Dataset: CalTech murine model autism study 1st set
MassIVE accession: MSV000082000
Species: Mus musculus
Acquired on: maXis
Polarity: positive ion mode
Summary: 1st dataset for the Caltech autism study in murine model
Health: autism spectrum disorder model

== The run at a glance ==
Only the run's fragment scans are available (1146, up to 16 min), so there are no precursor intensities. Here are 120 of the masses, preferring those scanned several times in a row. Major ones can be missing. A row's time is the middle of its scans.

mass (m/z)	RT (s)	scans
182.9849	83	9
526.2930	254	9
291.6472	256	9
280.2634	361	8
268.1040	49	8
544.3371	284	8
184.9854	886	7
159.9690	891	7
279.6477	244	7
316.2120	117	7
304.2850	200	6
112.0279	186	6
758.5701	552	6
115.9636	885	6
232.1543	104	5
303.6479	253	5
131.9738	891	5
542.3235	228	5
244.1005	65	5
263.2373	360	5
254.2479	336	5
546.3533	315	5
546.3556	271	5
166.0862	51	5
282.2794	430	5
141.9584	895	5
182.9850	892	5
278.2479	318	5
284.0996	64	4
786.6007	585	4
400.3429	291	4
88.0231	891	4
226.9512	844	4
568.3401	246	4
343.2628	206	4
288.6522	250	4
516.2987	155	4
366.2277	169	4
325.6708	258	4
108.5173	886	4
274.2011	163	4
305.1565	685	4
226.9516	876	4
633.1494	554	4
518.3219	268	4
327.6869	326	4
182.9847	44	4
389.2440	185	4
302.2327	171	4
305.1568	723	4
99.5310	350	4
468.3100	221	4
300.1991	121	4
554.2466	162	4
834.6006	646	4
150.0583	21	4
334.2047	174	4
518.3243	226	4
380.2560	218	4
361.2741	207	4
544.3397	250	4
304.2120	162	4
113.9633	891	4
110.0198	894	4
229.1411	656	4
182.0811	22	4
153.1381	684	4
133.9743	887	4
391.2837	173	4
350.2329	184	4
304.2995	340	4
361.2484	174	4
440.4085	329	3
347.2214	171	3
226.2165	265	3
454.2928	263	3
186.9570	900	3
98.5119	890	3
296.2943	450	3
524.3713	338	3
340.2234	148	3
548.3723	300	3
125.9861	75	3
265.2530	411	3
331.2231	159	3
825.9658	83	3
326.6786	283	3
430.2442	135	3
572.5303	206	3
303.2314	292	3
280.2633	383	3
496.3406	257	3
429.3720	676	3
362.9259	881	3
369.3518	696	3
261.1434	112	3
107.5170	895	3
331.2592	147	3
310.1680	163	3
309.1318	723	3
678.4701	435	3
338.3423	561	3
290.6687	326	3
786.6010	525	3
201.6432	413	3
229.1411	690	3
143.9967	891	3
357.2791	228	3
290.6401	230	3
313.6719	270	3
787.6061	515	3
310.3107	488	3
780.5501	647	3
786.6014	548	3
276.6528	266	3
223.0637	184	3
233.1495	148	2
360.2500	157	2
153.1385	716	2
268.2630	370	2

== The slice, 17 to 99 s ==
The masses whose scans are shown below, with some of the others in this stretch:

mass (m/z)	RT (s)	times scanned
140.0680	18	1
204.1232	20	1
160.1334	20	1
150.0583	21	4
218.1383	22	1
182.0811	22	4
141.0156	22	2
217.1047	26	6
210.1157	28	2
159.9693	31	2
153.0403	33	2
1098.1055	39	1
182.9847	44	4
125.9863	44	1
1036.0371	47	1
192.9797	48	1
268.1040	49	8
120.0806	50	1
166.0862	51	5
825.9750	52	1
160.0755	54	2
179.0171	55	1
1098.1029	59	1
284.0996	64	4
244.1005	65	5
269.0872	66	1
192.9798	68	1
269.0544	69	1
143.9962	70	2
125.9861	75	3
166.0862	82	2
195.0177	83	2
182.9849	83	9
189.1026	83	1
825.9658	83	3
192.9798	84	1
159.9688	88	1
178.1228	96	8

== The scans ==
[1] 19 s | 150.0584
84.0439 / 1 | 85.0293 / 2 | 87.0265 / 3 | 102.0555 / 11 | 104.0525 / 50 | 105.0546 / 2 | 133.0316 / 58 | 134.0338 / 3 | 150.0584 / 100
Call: C5H11NO2S, seen as [M+H]+; assigned to Methionine, CSCCC(N)C(=O)O. Likely class: Carboxylic acids and derivatives.
Annotated peaks:
- 150.0584 = C5H12NO2S+ precursor
- 133.0316 = C5H9O2S+ (NH3 lost)
- 104.0525 = C4H10NS+ (CH2O2 lost)
- 102.0555 = C4H8NO2+ (CH4S lost)
- 87.0265 = C4H7S+ (CH5NO2 lost)
Ranked candidates for C5H11NO2S [M+H]+:
- 91% Methionine, CSCCC(N)C(=O)O
- 9% other

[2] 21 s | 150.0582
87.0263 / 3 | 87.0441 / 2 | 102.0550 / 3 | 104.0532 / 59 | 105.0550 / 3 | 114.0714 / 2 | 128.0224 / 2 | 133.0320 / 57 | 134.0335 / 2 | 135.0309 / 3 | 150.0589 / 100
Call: C5H11NO2S, seen as [M+H]+; assigned to Methionine, CSCCC(N)C(=O)O. Likely class: Carboxylic acids and derivatives.
Annotated peaks:
- 150.0589 = C5H12NO2S+ precursor
- 133.0320 = C5H9O2S+ (NH3 lost)
- 104.0532 = C4H10NS+ (CH2O2 lost)
- 102.0550 = C4H8NO2+ (CH4S lost)
- 87.0263 = C4H7S+ (CH5NO2 lost)
Ranked candidates for C5H11NO2S [M+H]+:
- 91% Methionine, CSCCC(N)C(=O)O
- 9% other

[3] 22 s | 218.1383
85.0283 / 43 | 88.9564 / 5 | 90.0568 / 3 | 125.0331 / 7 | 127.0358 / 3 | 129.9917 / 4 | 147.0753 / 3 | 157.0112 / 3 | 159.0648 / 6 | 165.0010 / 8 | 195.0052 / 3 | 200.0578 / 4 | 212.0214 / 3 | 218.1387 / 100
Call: Composition C10H20NO4+; not identified further.
Annotated peaks:
- 218.1387 = C10H20NO4+ precursor
- 159.0648 = C7H11O4+ (C3H9N lost)
- 85.0283 = C4H5O2+

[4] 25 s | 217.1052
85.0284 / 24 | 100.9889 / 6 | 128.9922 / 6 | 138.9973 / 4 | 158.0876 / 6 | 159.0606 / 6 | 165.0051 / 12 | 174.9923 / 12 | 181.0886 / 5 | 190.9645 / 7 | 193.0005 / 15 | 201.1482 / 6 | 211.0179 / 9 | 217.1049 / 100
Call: Fragments with one fitting formula: 85.0284 C4H5O2+.

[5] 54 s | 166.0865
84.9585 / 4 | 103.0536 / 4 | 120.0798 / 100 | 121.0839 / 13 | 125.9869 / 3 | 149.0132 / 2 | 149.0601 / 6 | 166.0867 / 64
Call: C9H11NO2, seen as [M+H]+; assigned to Phenylalanine, NC(Cc1ccccc1)C(=O)O. Likely class: Carboxylic acids and derivatives.
Annotated peaks:
- 166.0867 = C9H12NO2+ precursor
- 149.0601 = C9H9O2+ (NH3 lost)
- 120.0798 = C8H10N+ phenylalanine immonium
- 103.0536 = C8H7+ (CH5NO2 lost)
Ranked candidates for C9H11NO2 [M+H]+:
- 92% Phenylalanine, NC(Cc1ccccc1)C(=O)O
- 8% other

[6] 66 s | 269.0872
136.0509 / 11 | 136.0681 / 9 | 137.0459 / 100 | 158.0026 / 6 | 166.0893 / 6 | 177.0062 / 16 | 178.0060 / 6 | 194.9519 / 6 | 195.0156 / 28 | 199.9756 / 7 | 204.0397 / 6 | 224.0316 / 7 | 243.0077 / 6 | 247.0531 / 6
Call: Composition C10H13N4O5+; not identified further.
Annotated peaks:
- 204.0397 = C9H6N3O3+
- 137.0459 = C5H5N4O+
- 136.0509 = C6H6N3O+
Ranked candidates for C10H12N4O5 [M+H]+:
- 16% Allopurinol riboside, OCC1OC(n2ncc3c(O)ncnc32)C(O)C1O
- 12% Inosine, O=c1nc[nH]c2c1ncn2C1OC(CO)C(O)C1O
- 72% other

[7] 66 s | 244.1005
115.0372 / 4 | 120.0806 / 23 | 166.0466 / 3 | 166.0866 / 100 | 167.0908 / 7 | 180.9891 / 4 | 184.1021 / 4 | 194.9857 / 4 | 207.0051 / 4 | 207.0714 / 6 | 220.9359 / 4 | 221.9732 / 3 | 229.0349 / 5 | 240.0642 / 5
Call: Fragments with one fitting formula: 120.0806 C8H10N+. Commonly read as 120.0806 (phenylalanine immonium), though other structures fit. Candidate ion formulas, none certain: C11H18NO3S+ 0.08.

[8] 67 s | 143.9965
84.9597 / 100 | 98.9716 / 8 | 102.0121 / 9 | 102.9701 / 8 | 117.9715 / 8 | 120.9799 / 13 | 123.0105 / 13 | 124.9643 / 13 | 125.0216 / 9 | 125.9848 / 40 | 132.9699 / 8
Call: Likely inorganic or metal-containing ion.

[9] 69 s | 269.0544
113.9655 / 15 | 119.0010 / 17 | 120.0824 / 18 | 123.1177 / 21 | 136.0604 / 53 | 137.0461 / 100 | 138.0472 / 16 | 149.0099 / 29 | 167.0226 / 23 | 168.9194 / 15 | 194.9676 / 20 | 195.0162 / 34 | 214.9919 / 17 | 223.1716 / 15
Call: Likely metal adduct ion. A better scan would help confirm this.

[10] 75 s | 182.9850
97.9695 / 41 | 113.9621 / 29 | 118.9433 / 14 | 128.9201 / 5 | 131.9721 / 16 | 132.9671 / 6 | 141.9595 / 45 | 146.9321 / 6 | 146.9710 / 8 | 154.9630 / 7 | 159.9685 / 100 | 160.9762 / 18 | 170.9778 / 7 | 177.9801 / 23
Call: Likely inorganic or metal-containing ion.

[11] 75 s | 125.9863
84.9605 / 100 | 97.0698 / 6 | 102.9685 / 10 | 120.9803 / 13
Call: Likely calcium adduct ion: CaC3H4NO2+.

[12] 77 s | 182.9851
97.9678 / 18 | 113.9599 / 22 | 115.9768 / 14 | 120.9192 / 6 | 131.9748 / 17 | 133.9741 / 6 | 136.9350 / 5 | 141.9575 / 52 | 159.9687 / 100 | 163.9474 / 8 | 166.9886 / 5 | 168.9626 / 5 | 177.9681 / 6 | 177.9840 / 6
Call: Likely inorganic or metal-containing ion.

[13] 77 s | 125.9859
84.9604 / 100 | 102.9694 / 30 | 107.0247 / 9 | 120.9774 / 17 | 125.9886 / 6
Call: Likely calcium adduct ion: CaC3H4NO2+.

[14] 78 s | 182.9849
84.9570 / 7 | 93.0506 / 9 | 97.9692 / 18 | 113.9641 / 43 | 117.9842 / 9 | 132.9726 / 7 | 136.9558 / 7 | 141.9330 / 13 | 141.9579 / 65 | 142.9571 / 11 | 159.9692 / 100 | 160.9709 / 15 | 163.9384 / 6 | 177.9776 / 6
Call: Likely inorganic or metal-containing ion.

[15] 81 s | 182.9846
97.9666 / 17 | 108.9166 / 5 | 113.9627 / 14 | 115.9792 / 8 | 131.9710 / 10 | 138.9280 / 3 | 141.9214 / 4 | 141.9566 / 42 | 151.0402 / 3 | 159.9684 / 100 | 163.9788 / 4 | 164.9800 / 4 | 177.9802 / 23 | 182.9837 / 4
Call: Likely inorganic or metal-containing ion.

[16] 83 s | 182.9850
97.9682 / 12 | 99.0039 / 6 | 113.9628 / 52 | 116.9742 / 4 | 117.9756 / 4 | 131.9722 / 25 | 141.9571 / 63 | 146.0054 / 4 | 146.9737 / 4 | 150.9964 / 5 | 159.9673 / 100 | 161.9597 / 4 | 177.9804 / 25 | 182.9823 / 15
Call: Likely inorganic or metal-containing ion.

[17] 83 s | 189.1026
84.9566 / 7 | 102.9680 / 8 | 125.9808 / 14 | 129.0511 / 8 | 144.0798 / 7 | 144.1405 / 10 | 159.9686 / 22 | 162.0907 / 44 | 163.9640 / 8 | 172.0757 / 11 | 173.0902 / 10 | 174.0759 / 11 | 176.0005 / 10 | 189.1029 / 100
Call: Best ion formula, uncertain: C11H13N2O+. A better scan would help confirm this.

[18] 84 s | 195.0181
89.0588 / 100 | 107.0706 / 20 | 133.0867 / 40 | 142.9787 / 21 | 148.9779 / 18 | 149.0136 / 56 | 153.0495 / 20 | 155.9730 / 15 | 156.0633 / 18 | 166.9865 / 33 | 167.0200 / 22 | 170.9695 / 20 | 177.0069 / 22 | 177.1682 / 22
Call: Likely inorganic or metal-containing ion. A better scan would help confirm this.

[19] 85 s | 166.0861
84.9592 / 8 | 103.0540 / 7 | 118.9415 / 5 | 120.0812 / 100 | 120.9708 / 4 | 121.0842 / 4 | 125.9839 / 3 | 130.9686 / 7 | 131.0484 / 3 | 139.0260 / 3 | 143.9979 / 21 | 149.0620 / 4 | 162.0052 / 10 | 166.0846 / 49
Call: [M+H]+ of C9H11NO2, probably Phenylalanine, NC(Cc1ccccc1)C(=O)O. A better scan would help confirm this.
Annotated peaks:
- 166.0846 = C9H12NO2+ precursor
- 120.0812 = C8H10N+ phenylalanine immonium
- 103.0540 = C8H7+ (CH5NO2 lost)
Ranked candidates for C9H11NO2 [M+H]+:
- 83% Phenylalanine, NC(Cc1ccccc1)C(=O)O
- 17% other

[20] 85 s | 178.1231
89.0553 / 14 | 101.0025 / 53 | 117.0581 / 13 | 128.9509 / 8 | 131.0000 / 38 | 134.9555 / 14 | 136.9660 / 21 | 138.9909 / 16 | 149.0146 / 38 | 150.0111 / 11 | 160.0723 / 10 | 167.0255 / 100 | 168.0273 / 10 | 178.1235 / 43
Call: Best ion formula, uncertain: C11H16NO+. A better scan would help confirm this. Some main peaks are unassigned, so the spectrum may be mixed.

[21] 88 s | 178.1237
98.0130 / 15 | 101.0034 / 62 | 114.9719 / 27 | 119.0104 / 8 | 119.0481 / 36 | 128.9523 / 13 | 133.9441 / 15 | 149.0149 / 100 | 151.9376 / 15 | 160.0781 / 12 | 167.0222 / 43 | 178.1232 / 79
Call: Best ion formula, uncertain: C11H16NO+. A better scan would help confirm this. Some main peaks are unassigned, so the spectrum may be mixed.

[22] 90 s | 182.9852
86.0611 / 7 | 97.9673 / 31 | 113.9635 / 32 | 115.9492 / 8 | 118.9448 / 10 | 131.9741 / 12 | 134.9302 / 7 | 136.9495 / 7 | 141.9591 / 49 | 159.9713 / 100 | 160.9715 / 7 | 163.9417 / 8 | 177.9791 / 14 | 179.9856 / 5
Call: Likely inorganic or metal-containing ion.

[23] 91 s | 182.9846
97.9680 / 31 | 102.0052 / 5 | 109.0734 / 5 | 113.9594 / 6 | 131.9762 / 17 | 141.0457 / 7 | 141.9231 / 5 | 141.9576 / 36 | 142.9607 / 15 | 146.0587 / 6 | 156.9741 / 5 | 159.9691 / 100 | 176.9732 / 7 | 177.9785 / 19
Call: Likely inorganic or metal-containing ion.

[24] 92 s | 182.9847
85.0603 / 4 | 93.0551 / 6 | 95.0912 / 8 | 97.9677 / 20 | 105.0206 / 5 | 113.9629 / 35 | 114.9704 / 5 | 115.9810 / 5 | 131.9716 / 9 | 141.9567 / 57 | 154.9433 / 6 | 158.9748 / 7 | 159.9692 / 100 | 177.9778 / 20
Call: Likely inorganic or metal-containing ion.

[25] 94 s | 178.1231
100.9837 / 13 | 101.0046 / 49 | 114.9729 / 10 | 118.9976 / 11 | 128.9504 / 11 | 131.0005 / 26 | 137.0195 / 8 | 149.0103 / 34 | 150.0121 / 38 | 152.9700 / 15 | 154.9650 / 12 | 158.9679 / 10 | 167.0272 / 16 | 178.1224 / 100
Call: Composition C11H16NO+; not identified further. A better scan would help confirm this. Some main peaks are unassigned, so the spectrum may be mixed.

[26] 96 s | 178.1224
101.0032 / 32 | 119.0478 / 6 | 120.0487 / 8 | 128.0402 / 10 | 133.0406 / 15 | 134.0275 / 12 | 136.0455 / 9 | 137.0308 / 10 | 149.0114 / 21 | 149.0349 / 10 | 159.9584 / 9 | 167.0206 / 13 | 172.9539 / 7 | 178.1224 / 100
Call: Best ion formula, uncertain: C11H16NO+. A better scan would help confirm this.

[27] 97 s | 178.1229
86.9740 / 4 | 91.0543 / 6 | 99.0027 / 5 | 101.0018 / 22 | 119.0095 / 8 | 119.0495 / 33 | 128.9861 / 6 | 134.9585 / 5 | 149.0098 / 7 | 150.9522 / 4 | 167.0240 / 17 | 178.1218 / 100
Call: Composition C11H16NO+; not identified further.

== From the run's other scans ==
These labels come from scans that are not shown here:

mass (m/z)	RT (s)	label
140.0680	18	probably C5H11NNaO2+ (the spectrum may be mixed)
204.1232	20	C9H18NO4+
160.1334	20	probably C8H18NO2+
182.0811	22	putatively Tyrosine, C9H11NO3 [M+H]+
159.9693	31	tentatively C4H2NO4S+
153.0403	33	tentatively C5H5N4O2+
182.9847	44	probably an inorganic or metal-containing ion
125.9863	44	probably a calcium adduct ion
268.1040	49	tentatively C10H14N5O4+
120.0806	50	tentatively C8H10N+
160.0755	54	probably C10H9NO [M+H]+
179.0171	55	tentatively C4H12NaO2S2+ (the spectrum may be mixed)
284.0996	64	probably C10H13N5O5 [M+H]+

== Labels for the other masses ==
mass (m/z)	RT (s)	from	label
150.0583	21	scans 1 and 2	Methionine, C5H11NO2S [M+H]+
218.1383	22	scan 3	C10H20NO4+
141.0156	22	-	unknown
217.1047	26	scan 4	unknown
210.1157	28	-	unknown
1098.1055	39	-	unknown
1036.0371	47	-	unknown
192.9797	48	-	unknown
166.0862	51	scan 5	Phenylalanine, C9H11NO2 [M+H]+
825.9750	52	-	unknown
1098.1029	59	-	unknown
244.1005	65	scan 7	unknown
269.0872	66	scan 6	C10H13N4O5+
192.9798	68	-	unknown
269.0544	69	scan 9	probably a metal adduct ion
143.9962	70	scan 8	probably an inorganic or metal-containing ion
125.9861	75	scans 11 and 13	probably a calcium adduct ion
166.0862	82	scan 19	likely Phenylalanine, C9H11NO2 [M+H]+
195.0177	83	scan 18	probably an inorganic or metal-containing ion
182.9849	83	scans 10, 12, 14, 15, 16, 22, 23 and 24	probably an inorganic or metal-containing ion
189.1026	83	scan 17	tentatively C11H13N2O+
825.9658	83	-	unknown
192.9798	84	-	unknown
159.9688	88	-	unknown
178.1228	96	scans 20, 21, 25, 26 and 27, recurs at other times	tentatively C11H16NO+ (the spectrum may be mixed) (perhaps background, or a peak's tail)